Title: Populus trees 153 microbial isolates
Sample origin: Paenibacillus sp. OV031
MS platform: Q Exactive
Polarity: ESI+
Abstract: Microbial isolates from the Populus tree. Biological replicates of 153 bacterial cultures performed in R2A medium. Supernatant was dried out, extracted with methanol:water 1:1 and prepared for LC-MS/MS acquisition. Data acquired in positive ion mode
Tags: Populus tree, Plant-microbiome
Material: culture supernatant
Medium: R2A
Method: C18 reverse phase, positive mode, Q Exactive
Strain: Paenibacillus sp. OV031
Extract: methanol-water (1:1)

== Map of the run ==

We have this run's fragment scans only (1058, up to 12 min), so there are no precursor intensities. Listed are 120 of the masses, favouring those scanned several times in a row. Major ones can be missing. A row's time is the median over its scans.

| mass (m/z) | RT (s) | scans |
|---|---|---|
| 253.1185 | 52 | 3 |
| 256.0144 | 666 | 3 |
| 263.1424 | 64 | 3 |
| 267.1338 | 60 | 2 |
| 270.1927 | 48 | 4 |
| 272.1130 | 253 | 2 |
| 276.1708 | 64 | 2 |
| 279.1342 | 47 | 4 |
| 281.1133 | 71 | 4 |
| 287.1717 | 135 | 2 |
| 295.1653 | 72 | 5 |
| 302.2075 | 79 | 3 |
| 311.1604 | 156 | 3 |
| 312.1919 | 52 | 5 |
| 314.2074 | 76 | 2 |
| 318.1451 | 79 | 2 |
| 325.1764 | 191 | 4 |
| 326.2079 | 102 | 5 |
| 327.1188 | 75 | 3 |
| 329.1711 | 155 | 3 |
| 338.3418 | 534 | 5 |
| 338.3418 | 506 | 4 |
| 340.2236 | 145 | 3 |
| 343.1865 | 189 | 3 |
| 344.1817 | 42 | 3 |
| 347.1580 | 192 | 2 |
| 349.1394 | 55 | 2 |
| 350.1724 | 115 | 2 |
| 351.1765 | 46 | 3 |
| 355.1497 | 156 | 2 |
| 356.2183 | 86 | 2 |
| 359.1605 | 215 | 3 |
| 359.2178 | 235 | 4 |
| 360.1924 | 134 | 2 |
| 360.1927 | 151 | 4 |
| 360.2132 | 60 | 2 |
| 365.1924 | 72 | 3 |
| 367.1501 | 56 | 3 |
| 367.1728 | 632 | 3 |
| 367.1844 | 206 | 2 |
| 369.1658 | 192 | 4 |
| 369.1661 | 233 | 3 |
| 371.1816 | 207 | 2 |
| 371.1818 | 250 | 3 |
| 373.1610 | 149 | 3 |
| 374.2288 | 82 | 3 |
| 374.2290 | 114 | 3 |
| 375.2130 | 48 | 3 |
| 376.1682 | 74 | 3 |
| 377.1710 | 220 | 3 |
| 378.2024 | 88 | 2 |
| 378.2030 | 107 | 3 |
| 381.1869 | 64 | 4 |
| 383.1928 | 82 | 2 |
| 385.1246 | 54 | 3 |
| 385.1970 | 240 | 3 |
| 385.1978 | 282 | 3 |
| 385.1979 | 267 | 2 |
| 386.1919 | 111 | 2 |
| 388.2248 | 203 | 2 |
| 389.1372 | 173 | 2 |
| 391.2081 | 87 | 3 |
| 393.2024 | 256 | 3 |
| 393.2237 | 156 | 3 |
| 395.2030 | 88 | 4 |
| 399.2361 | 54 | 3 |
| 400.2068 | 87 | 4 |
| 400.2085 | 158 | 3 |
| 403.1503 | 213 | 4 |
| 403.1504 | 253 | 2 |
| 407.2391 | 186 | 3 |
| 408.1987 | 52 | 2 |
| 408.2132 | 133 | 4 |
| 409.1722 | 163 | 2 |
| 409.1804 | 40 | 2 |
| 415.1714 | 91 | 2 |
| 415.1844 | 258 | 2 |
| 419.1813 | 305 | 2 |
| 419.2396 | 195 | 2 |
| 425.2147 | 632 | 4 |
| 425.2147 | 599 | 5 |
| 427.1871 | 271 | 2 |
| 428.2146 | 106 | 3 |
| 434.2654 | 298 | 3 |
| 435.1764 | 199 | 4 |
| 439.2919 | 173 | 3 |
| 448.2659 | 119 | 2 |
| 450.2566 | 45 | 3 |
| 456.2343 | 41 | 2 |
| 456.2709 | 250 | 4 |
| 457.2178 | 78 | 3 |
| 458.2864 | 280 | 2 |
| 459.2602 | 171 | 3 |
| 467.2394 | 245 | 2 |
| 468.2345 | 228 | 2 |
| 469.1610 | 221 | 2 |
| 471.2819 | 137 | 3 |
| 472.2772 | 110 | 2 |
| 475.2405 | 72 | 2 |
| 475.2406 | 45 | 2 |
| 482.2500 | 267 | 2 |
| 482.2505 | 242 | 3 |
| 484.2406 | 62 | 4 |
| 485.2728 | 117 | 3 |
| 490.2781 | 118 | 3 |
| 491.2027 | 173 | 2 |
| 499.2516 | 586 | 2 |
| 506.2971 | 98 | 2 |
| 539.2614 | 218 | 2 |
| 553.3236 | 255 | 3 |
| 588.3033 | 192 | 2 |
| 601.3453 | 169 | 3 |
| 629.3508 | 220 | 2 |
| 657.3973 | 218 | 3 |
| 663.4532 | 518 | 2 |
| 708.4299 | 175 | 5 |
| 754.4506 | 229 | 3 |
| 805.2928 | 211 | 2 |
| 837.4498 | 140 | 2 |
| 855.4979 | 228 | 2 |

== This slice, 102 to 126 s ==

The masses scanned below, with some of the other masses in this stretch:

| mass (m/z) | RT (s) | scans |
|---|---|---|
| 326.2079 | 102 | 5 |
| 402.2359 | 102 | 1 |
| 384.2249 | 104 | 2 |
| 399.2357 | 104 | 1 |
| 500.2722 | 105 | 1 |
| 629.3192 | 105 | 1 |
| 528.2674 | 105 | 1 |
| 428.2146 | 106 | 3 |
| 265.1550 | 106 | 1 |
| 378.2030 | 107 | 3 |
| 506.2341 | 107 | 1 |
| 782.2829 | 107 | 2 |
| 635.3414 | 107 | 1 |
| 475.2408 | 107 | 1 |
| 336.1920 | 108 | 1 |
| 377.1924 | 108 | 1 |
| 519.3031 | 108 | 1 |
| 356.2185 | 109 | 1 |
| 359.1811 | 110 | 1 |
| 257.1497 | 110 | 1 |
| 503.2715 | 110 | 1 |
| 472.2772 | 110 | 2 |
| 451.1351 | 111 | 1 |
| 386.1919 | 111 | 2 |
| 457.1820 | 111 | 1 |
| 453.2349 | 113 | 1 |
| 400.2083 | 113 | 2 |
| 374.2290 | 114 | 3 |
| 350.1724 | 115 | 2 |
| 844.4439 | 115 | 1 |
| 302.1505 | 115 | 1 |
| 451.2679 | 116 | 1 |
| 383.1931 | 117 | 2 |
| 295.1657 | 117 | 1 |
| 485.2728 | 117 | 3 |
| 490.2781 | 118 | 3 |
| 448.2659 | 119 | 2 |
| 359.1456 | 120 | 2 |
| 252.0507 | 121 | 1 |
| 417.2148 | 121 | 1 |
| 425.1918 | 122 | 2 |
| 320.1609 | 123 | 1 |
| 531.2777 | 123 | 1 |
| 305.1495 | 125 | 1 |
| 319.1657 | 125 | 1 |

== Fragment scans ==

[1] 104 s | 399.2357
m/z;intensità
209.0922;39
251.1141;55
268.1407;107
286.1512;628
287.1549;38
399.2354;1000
Likely formula C17H30N6O5 ([M+H]+, ion C17H31N6O5+).
Peak formulas, by exact mass:
399.2354 C17H31N6O5+ precursor
286.1512 C11H20N5O4+
268.1407 C11H18N5O3+
251.1141 C11H15N4O3+
209.0922 C10H13N2O3+

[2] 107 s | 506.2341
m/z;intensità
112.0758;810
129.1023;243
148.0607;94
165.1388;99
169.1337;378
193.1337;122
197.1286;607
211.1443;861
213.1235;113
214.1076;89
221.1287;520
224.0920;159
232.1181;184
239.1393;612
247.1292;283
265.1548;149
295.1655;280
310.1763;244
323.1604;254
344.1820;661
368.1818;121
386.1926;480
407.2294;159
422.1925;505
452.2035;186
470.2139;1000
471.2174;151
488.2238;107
Likely formula C21H35N3O11 ([M+H]+, ion C21H36N3O11+).
Peak formulas, by exact mass:
488.2238 C21H34N3O10+ (H2O lost)
470.2139 C21H32N3O9+ (2 H2O lost)
452.2035 C21H30N3O8+ (3 H2O lost)
422.1925 C20H28N3O7+
407.2294 C19H35O9+ (C2HN3O2 lost)
386.1926 C17H28N3O7+
368.1818 C17H26N3O6+
344.1820 C15H26N3O6+
323.1604 C16H23N2O5+
310.1763 C15H24N3O4+
295.1655 C15H23N2O4+
265.1548 C14H21N2O3+
247.1292 C10H19N2O5+
239.1393 C12H19N2O3+
232.1181 C10H18NO5+
224.0920 C11H14NO4+
221.1287 C12H17N2O2+
214.1076 C10H16NO4+
213.1235 C10H17N2O3+
211.1443 C11H19N2O2+
197.1286 C10H17N2O2+
193.1337 C11H17N2O+
169.1337 C9H17N2O+
165.1388 C10H17N2+
148.0607 C5H10NO4+
112.0758 C6H10NO+

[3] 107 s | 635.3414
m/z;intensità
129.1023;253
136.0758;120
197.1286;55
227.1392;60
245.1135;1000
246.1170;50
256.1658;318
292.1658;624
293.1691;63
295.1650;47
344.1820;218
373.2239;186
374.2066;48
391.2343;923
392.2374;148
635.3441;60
Likely formula C30H46N6O9 ([M+H]+, ion C30H47N6O9+). Class: Carboxylic acids and derivatives.
Possible structures for C30H46N6O9 [M+H]+ (probability):
CC(C)C(NC(=O)C(CCCCN)NC(=O)C(N)Cc1ccc(O)cc1)C(=O)N1CCCC1C(=O)NC(CCC(=O)O)C(=O)O (in silico): 16%
something else: 84%
Peak formulas, by exact mass:
635.3441 C30H47N6O9+ precursor
344.1820 C15H26N3O6+
295.1650 C15H23N2O4+
292.1658 C15H22N3O3+
256.1658 C12H22N3O3+
245.1135 C10H17N2O5+
227.1392 C11H19N2O3+
197.1286 C10H17N2O2+
136.0758 C8H10NO+

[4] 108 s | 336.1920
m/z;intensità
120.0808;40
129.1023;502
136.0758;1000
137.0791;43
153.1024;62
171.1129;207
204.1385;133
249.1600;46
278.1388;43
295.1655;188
Likely formula C17H25N3O4 ([M+H]+, ion C17H26N3O4+).
Peak formulas, by exact mass:
295.1655 C15H23N2O4+ (C2H3N lost)
278.1388 C15H20NO4+ (C2H6N2 lost)
249.1600 C14H21N2O2+ (C3H5NO2 lost)
204.1385 C13H18NO+
171.1129 C8H15N2O2+
153.1024 C8H13N2O+
136.0758 C8H10NO+

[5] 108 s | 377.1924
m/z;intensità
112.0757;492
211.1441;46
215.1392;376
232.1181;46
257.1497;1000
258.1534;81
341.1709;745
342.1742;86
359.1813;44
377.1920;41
Likely formula C16H28N2O8 ([M+H]+, ion C16H29N2O8+).
Peak formulas, by exact mass:
377.1920 C16H29N2O8+ precursor
359.1813 C16H27N2O7+ (H2O lost)
341.1709 C16H25N2O6+ (2 H2O lost)
257.1497 C12H21N2O4+
232.1181 C10H18NO5+
215.1392 C10H19N2O3+
211.1441 C11H19N2O2+
112.0757 C6H10NO+

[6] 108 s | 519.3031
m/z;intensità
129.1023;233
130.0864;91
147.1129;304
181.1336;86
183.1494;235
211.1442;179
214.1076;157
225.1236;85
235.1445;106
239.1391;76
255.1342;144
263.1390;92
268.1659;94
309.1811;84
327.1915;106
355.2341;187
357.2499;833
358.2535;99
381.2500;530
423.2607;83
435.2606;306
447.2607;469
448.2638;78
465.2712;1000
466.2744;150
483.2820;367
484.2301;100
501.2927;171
Likely formula C23H42N4O9 ([M+H]+, ion C23H43N4O9+).
Peak formulas, by exact mass:
501.2927 C23H41N4O8+ (H2O lost)
483.2820 C23H39N4O7+ (2 H2O lost)
465.2712 C23H37N4O6+ (3 H2O lost)
357.2499 C17H33N4O4+
327.1915 C16H27N2O5+
309.1811 C16H25N2O4+
268.1659 C13H22N3O3+
263.1390 C14H19N2O3+
255.1342 C12H19N2O4+
239.1391 C12H19N2O3+
235.1445 C13H19N2O2+
225.1236 C11H17N2O3+
214.1076 C10H16NO4+
211.1442 C11H19N2O2+
183.1494 C10H19N2O+
181.1336 C10H17N2O+
147.1129 C6H15N2O2+
130.0864 C6H12NO2+

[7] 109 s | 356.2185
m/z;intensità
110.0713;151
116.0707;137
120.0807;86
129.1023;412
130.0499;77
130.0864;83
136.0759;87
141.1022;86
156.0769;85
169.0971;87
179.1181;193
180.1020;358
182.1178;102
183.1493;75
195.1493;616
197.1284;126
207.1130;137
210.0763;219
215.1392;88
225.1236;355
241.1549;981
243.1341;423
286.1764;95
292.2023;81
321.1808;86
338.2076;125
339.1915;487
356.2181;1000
Composition C17H30N3O5+; not identified further.
Peak formulas, by exact mass:
356.2181 C17H30N3O5+ precursor
339.1915 C17H27N2O5+ (NH3 lost)
338.2076 C17H28N3O4+ (H2O lost)
321.1808 C17H25N2O4+ (H2O + NH3 lost)
292.2023 C16H26N3O2+ (CH2O2 + H2O lost)
286.1764 C13H24N3O4+ (C4H6O lost)
243.1341 C11H19N2O4+
241.1549 C12H21N2O3+
225.1236 C11H17N2O3+
215.1392 C10H19N2O3+
210.0763 C10H12NO4+
207.1130 C11H15N2O2+
197.1284 C10H17N2O2+
195.1493 C11H19N2O+
183.1493 C10H19N2O+
182.1178 C10H16NO2+
180.1020 C10H14NO2+
179.1181 C10H15N2O+
169.0971 C8H13N2O2+
156.0769 C6H10N3O2+
141.1022 C7H13N2O+
136.0759 C8H10NO+
130.0864 C6H12NO2+
130.0499 C5H8NO3+
116.0707 C5H10NO2+
110.0713 C5H8N3+

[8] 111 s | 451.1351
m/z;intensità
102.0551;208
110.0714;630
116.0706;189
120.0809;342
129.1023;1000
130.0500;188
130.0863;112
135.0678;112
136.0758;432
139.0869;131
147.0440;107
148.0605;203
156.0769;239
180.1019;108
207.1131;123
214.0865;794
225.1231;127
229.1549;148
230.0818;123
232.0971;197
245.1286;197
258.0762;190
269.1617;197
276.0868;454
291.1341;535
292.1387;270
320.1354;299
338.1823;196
Fragments with one fitting formula: 156.0769 C6H10N3O2+, 148.0605 C5H10NO4+, 139.0869 C7H11N2O+, 136.0758 C8H10NO+, 130.0863 C6H12NO2+, 130.0500 C5H8NO3+, 116.0706 C5H10NO2+, 110.0714 C5H8N3+, 102.0551 C4H8NO2+. Commonly read as 136.0758 (tyrosine immonium), 110.0714 (histidine immonium), though other structures fit. Formula: undetermined. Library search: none.

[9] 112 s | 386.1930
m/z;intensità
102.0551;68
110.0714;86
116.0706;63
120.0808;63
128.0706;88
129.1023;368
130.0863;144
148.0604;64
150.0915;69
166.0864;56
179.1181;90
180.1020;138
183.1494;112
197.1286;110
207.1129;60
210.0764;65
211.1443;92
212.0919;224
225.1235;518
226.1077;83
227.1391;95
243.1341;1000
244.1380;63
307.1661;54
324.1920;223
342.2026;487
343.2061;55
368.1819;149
Likely formula C17H27N3O7 ([M+H]+, ion C17H28N3O7+).
Peak formulas, by exact mass:
368.1819 C17H26N3O6+ (H2O lost)
342.2026 C16H28N3O5+ (CO2 lost)
324.1920 C16H26N3O4+ (CH2O3 lost)
307.1661 C16H23N2O4+ (CH5NO3 lost)
243.1341 C11H19N2O4+
227.1391 C11H19N2O3+
226.1077 C11H16NO4+
225.1235 C11H17N2O3+
212.0919 C10H14NO4+
211.1443 C11H19N2O2+
210.0764 C10H12NO4+
207.1129 C11H15N2O2+
197.1286 C10H17N2O2+
183.1494 C10H19N2O+
180.1020 C10H14NO2+
179.1181 C10H15N2O+
166.0864 C9H12NO2+
150.0915 C9H12NO+
148.0604 C5H10NO4+
130.0863 C6H12NO2+
128.0706 C6H10NO2+
116.0706 C5H10NO2+
110.0714 C5H8N3+
102.0551 C4H8NO2+

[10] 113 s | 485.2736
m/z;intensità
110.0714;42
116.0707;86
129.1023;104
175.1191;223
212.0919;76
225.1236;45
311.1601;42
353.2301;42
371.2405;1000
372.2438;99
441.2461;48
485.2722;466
Ion formula probably C21H37N6O7+.
Peak formulas, by exact mass:
485.2722 C21H37N6O7+ precursor
441.2461 C19H33N6O6+ (C2H4O lost)
371.2405 C16H31N6O4+
353.2301 C16H29N6O3+
311.1601 C15H23N2O5+
225.1236 C11H17N2O3+
212.0919 C10H14NO4+
175.1191 C6H15N4O2+
116.0707 C5H10NO2+
110.0714 C5H8N3+

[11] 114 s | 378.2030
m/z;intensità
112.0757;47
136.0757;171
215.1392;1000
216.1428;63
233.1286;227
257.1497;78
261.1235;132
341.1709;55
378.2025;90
[M+H]+ of C19H27N3O5; probably Tyr-Pro-Val, CC(C)C(NC(=O)C1CCCN1C(=O)C(N)Cc1ccc(O)cc1)C(=O)O or a near isomer.
Peak formulas, by exact mass:
378.2025 C19H28N3O5+ precursor
261.1235 C14H17N2O3+
257.1497 C12H21N2O4+
233.1286 C13H17N2O2+
215.1392 C10H19N2O3+
136.0757 C8H10NO+
112.0757 C6H10NO+

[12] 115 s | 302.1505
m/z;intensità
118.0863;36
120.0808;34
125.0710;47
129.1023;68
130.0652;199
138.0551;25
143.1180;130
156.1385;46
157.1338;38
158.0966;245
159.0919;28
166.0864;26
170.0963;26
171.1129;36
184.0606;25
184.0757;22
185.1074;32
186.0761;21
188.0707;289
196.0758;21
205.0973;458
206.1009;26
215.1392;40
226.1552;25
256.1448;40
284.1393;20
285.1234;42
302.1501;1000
Likely formula C16H19N3O3 ([M+H]+, ion C16H20N3O3+).
Possible structures for C16H19N3O3 [M+H]+ (probability):
CC(NC(=O)C1Cc2c([nH]c3ccccc23)C(C)N1)C(=O)O (in silico): 7%
prolyltryptophan, O=C(O)C(Cc1c[nH]c2ccccc12)NC(=O)C1CCCN1: 6%
something else: 87%
Peak formulas, by exact mass:
302.1501 C16H20N3O3+ precursor
285.1234 C16H17N2O3+ (NH3 lost)
284.1393 C16H18N3O2+ (H2O lost)
256.1448 C15H18N3O+ (CH2O2 lost)
205.0973 C11H13N2O2+ (C5H7NO lost)
196.0758 C13H10NO+
188.0707 C11H10NO2+
185.1074 C12H13N2+
184.0757 C12H10NO+
171.1129 C8H15N2O2+
170.0963 C12H12N+
166.0864 C9H12NO2+
159.0919 C10H11N2+
158.0966 C11H12N+
143.1180 C7H15N2O+
138.0551 C7H8NO2+
130.0652 C9H8N+
125.0710 C6H9N2O+
118.0863 C5H12NO2+

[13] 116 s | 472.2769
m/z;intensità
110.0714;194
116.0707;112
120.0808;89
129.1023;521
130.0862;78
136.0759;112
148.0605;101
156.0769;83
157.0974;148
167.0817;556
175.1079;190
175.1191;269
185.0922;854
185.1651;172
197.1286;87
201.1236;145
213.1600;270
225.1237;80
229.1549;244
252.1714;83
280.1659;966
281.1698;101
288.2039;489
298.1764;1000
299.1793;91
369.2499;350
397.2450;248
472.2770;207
Likely formula C21H37N5O7 ([M+H]+, ion C21H38N5O7+).
Peak formulas, by exact mass:
472.2770 C21H38N5O7+ precursor
397.2450 C19H33N4O5+ (C2H5NO2 lost)
369.2499 C18H33N4O4+
298.1764 C14H24N3O4+
288.2039 C12H26N5O3+
280.1659 C14H22N3O3+
252.1714 C13H22N3O2+
229.1549 C11H21N2O3+
225.1237 C11H17N2O3+
213.1600 C11H21N2O2+
201.1236 C9H17N2O3+
197.1286 C10H17N2O2+
185.1651 C10H21N2O+
185.0922 C8H13N2O3+
175.1191 C6H15N4O2+
175.1079 C7H15N2O3+
167.0817 C8H11N2O2+
157.0974 C7H13N2O2+
156.0769 C6H10N3O2+
148.0605 C5H10NO4+
136.0759 C8H10NO+
130.0862 C6H12NO2+
116.0707 C5H10NO2+
110.0714 C5H8N3+

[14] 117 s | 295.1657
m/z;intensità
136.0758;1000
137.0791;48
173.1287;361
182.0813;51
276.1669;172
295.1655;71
Formula C15H22N2O4, ion [M+H]+. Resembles H-Tyr-Leu-OH (CC(C)CC(NC(=O)C(N)Cc1ccc(O)cc1)C(=O)O) but not peak for peak; possibly an isomer. The spectrum does not separate it from H-Tyr-Ile-OH (CCC(C)C(NC(=O)C(N)Cc1ccc(O)cc1)C(=O)O).
Peak formulas, by exact mass:
295.1655 C15H23N2O4+ precursor
136.0758 C8H10NO+

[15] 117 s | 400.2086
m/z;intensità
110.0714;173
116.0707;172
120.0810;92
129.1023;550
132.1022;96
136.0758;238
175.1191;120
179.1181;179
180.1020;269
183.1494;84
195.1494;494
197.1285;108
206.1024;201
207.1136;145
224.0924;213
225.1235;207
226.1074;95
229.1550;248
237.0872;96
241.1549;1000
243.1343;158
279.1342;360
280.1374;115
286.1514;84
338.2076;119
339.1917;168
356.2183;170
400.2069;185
Ion formula probably C18H30N3O7+. The call may need more than this one scan.
Peak formulas, by exact mass:
400.2069 C18H30N3O7+ precursor
356.2183 C17H30N3O5+ (CO2 lost)
339.1917 C17H27N2O5+ (CH3NO2 lost)
338.2076 C17H28N3O4+ (CH2O3 lost)
279.1342 C14H19N2O4+
243.1343 C11H19N2O4+
241.1549 C12H21N2O3+
237.0872 C11H13N2O4+
229.1550 C11H21N2O3+
226.1074 C11H16NO4+
225.1235 C11H17N2O3+
224.0924 C11H14NO4+
207.1136 C11H15N2O2+
206.1024 C8H16NO5+
197.1285 C10H17N2O2+
195.1494 C11H19N2O+
183.1494 C10H19N2O+
180.1020 C10H14NO2+
179.1181 C10H15N2O+
136.0758 C8H10NO+
132.1022 C6H14NO2+
116.0707 C5H10NO2+
110.0714 C5H8N3+

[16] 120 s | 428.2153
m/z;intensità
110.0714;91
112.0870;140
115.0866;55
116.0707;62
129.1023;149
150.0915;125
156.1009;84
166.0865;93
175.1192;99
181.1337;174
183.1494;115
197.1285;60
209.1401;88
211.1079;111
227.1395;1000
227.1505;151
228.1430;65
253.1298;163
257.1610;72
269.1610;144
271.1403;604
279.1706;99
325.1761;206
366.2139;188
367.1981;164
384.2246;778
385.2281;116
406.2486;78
Ion formula probably C21H31N3NaO5+. Another ion of the same compound would help confirm this.
Peak formulas, by exact mass:
384.2246 C20H31N3NaO3+ (CO2 lost)
367.1981 C20H28N2NaO3+ (CH3NO2 lost)
325.1761 C16H25N2O5+
279.1706 C15H23N2O3+
227.1395 C11H19N2O3+
211.1079 C10H15N2O3+
197.1285 C10H17N2O2+
183.1494 C10H19N2O+
181.1337 C10H17N2O+
166.0865 C9H12NO2+
150.0915 C9H12NO+
116.0707 C5H10NO2+
115.0866 C5H11N2O+
112.0870 C5H10N3+
110.0714 C5H8N3+

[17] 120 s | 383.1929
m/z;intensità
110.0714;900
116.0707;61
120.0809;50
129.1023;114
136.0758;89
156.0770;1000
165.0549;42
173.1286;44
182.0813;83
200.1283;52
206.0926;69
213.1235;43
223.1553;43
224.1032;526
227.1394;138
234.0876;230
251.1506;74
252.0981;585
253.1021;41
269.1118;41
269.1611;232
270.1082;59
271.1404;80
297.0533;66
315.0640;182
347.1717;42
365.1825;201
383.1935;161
Likely formula C17H26N4O6 ([M+H]+, ion C17H27N4O6+). Class: Carboxylic acids and derivatives.
Peak formulas, by exact mass:
383.1935 C17H27N4O6+ precursor
365.1825 C17H25N4O5+ (H2O lost)
347.1717 C17H23N4O4+ (2 H2O lost)
271.1404 C11H19N4O4+
270.1082 C11H16N3O5+
269.1611 C12H21N4O3+
252.0981 C11H14N3O4+
251.1506 C12H19N4O2+
234.0876 C11H12N3O3+
227.1394 C11H19N2O3+
224.1032 C10H14N3O3+
223.1553 C11H19N4O+
213.1235 C10H17N2O3+
206.0926 C10H12N3O2+
200.1283 C10H18NO3+
182.0813 C9H12NO3+
173.1286 C8H17N2O2+
165.0549 C9H9O3+
156.0770 C6H10N3O2+
136.0758 C8H10NO+
116.0707 C5H10NO2+
110.0714 C5H8N3+

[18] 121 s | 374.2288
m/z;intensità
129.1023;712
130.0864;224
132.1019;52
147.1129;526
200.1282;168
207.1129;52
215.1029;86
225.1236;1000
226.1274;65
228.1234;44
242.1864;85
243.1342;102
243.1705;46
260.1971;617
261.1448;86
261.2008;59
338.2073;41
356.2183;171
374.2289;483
Likely formula C17H31N3O6 ([M+H]+, ion C17H32N3O6+).
Peak formulas, by exact mass:
374.2289 C17H32N3O6+ precursor
356.2183 C17H30N3O5+ (H2O lost)
338.2073 C17H28N3O4+ (2 H2O lost)
261.1448 C11H21N2O5+
260.1971 C12H26N3O3+
243.1705 C12H23N2O3+
243.1342 C11H19N2O4+
242.1864 C12H24N3O2+
228.1234 C11H18NO4+
225.1236 C11H17N2O3+
215.1029 C9H15N2O4+
200.1282 C10H18NO3+
147.1129 C6H15N2O2+
132.1019 C6H14NO2+
130.0864 C6H12NO2+

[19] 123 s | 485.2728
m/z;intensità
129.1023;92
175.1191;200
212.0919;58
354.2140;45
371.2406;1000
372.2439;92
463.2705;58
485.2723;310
Ion formula probably C21H37N6O7+.
Peak formulas, by exact mass:
485.2723 C21H37N6O7+ precursor
371.2406 C16H31N6O4+
354.2140 C16H28N5O4+
212.0919 C10H14NO4+
175.1191 C6H15N4O2+

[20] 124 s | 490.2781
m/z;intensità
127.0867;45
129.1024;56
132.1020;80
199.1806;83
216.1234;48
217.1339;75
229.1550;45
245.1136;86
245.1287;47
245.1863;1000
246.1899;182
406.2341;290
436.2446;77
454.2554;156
Ion formula probably C22H40N3O9+. This scan alone may not settle the call.
Peak formulas, by exact mass:
454.2554 C22H36N3O7+ (2 H2O lost)
436.2446 C22H34N3O6+ (3 H2O lost)
406.2341 C21H32N3O5+
245.1863 C12H25N2O3+
245.1287 C14H17N2O2+
245.1136 C10H17N2O5+
229.1550 C11H21N2O3+
217.1339 C13H17N2O+
216.1234 C10H18NO4+
199.1806 C11H23N2O+
132.1020 C6H14NO2+
127.0867 C6H11N2O+

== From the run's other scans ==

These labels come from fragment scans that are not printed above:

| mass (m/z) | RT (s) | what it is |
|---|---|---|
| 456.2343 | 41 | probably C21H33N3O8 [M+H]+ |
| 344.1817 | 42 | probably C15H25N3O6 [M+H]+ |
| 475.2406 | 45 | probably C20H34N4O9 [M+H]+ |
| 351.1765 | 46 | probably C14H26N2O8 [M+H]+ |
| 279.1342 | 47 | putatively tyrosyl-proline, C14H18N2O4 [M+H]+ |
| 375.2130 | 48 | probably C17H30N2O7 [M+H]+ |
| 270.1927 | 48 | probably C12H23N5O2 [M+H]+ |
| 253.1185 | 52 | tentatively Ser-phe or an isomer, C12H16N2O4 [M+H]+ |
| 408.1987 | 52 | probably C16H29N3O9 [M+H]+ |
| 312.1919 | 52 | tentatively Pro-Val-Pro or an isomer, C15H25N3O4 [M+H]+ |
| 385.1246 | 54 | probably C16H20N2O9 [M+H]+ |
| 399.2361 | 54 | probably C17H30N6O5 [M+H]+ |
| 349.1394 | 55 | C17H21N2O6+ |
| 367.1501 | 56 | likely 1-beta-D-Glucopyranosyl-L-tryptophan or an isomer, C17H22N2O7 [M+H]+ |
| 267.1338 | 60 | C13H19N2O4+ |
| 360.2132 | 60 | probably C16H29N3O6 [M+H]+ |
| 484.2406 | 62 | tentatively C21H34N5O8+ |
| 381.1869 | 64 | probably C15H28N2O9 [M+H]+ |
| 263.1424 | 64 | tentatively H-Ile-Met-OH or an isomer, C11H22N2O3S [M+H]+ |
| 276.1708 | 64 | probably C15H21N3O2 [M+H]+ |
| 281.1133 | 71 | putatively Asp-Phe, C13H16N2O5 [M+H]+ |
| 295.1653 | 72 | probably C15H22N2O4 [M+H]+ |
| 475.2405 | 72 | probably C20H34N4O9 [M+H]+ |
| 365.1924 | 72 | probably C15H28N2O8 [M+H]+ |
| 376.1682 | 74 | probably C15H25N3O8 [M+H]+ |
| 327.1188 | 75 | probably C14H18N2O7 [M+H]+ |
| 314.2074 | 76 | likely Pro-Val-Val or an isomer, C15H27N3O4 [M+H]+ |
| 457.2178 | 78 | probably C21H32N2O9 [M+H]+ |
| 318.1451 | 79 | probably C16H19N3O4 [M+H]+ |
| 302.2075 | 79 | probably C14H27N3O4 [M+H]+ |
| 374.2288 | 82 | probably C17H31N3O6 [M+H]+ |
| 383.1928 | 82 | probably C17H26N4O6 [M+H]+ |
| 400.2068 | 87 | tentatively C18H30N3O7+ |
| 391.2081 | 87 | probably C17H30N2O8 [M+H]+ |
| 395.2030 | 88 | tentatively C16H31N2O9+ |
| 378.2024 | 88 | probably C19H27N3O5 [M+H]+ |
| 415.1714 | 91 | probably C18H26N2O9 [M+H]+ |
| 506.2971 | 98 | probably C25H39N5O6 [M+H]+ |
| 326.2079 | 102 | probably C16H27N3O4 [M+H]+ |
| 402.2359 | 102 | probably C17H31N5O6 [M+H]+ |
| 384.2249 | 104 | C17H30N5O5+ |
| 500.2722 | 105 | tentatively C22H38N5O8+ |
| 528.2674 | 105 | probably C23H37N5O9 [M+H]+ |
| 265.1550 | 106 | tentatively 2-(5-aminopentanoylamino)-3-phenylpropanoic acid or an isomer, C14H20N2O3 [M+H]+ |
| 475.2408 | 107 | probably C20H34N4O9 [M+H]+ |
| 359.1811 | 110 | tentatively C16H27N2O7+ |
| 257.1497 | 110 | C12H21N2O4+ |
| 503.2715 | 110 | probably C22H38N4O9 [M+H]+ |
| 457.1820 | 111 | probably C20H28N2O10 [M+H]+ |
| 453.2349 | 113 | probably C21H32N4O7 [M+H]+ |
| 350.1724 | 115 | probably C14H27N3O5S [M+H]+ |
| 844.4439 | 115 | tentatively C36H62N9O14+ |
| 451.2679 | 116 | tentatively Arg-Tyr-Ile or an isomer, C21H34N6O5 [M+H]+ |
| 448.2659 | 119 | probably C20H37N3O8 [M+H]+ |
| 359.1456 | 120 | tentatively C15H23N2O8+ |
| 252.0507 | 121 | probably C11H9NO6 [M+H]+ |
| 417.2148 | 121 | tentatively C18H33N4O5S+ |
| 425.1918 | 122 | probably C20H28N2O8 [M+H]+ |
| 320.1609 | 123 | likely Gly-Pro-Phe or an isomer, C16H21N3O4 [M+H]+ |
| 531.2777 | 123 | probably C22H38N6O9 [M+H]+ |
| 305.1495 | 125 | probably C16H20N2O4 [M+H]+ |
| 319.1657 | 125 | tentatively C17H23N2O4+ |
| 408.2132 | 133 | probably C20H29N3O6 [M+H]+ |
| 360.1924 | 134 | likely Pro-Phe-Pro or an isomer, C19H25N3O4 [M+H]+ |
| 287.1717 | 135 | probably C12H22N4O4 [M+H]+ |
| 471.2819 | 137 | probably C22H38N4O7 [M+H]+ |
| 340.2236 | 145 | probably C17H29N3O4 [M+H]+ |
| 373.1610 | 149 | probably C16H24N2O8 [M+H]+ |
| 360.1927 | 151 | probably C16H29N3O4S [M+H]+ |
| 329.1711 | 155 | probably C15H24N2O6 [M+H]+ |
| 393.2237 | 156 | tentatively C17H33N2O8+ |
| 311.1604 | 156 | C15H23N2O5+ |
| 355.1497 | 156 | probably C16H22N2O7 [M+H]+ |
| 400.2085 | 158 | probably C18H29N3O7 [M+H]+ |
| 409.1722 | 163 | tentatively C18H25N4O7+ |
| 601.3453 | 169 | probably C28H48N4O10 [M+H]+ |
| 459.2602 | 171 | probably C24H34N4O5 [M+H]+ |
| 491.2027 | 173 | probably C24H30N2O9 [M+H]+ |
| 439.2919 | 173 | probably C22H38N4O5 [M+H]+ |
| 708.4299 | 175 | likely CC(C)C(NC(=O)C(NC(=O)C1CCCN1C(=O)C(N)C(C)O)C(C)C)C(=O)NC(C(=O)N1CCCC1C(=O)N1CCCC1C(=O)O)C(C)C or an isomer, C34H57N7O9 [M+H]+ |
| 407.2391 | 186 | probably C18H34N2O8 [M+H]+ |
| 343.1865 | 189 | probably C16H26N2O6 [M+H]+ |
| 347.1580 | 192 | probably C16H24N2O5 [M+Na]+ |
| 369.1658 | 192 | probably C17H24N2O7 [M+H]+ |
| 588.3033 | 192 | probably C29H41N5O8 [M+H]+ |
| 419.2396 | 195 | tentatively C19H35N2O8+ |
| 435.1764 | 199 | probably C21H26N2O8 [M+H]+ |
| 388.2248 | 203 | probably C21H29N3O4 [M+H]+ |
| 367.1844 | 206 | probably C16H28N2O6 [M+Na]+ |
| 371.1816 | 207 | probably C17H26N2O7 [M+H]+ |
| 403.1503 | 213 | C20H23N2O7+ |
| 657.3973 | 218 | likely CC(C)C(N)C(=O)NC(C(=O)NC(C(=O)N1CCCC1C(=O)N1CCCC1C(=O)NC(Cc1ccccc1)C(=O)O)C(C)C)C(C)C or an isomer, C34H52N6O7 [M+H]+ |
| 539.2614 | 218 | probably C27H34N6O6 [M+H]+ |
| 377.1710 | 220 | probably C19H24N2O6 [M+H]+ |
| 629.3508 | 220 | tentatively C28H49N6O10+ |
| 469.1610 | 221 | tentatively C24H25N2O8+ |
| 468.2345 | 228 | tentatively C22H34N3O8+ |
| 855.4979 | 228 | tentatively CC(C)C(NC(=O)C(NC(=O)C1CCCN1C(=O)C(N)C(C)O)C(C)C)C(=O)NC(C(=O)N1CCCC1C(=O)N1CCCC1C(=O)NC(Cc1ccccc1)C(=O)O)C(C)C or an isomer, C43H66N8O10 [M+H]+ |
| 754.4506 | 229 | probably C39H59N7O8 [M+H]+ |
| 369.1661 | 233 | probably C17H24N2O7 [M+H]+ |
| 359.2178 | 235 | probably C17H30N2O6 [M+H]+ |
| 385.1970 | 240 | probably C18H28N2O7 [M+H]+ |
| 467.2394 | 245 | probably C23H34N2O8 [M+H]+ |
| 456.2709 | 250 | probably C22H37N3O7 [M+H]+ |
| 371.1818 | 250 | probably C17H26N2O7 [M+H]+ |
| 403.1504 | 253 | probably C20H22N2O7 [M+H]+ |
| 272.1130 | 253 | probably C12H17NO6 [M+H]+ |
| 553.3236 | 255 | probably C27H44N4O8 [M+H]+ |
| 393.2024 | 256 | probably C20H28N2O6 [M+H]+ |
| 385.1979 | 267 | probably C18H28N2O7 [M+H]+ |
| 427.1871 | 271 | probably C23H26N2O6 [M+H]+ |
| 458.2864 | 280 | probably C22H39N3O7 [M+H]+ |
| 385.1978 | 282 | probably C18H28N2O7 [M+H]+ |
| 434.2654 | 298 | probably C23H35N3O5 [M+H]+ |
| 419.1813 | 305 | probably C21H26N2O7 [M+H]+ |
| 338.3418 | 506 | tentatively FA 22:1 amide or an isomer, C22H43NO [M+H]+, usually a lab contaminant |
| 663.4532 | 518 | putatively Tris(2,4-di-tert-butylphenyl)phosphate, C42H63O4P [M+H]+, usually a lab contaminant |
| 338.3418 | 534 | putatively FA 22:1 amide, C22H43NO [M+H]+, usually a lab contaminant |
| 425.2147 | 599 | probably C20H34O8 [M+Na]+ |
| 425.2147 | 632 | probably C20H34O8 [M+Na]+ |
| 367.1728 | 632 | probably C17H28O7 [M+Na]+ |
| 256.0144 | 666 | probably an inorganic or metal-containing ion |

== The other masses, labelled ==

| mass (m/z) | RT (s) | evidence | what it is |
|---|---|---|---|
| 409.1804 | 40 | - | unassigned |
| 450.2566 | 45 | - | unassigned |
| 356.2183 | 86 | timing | probably [M+H-H2O]+ of the molecule that gives 374.2288 (C17H31N3O6) |
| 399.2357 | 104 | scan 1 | probably C17H30N6O5 [M+H]+ |
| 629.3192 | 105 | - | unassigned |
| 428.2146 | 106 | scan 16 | tentatively C21H31N3NaO5+ |
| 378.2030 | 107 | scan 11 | likely Tyr-Pro-Val or an isomer, C19H27N3O5 [M+H]+ |
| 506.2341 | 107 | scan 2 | probably C21H35N3O11 [M+H]+ |
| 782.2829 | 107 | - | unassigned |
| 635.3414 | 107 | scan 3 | probably C30H46N6O9 [M+H]+ |
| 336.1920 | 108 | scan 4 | probably C17H25N3O4 [M+H]+ |
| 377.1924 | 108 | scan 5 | probably C16H28N2O8 [M+H]+ |
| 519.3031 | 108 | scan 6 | probably C23H42N4O9 [M+H]+ |
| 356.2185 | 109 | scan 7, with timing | probably [M+H-H2O]+ of the molecule that gives 374.2290 (C17H31N3O6) |
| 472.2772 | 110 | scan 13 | probably C21H37N5O7 [M+H]+ |
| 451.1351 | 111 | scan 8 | unassigned |
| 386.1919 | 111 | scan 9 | probably C17H27N3O7 [M+H]+ |
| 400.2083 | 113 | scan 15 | tentatively C18H30N3O7+ |
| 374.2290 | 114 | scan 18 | probably C17H31N3O6 [M+H]+ |
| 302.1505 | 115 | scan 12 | probably C16H19N3O3 [M+H]+ |
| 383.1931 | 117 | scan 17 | probably C17H26N4O6 [M+H]+ |
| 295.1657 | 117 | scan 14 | tentatively H-Tyr-Leu-OH or an isomer, C15H22N2O4 [M+H]+ |
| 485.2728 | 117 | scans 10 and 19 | tentatively C21H37N6O7+ |
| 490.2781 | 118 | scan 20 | tentatively C22H40N3O9+ |
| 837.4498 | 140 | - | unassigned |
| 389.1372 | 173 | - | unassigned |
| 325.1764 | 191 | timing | probably [M+H-H2O]+ of the molecule that gives 343.1865 (C16H26N2O6) |
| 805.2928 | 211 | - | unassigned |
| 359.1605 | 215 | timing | probably [M+H-H2O]+ of the molecule that gives 377.1710 (C19H24N2O6) |
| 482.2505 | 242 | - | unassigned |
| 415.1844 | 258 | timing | probably [M+Na]+ of the molecule that gives 393.2024 (C20H28N2O6) |
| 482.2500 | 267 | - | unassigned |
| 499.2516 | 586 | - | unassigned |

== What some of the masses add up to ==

- At 82 s, 2 masses probably come from one molecule, C17H31N3O6: 374.2288 [M+H]+ and 356.2183 [M+H-H2O]+.
- At 114 s, 2 masses probably come from one molecule, C17H31N3O6: 374.2290 [M+H]+ and 356.2185 [M+H-H2O]+.
- At 189 s, 2 masses probably come from one molecule, C16H26N2O6: 343.1865 [M+H]+ and 325.1764 [M+H-H2O]+.
- At 220 s, 2 masses probably come from one molecule, C19H24N2O6: 377.1710 [M+H]+ and 359.1605 [M+H-H2O]+.
- At 256 s, 2 masses probably come from one molecule, C20H28N2O6: 393.2024 [M+H]+ and 415.1844 [M+Na]+.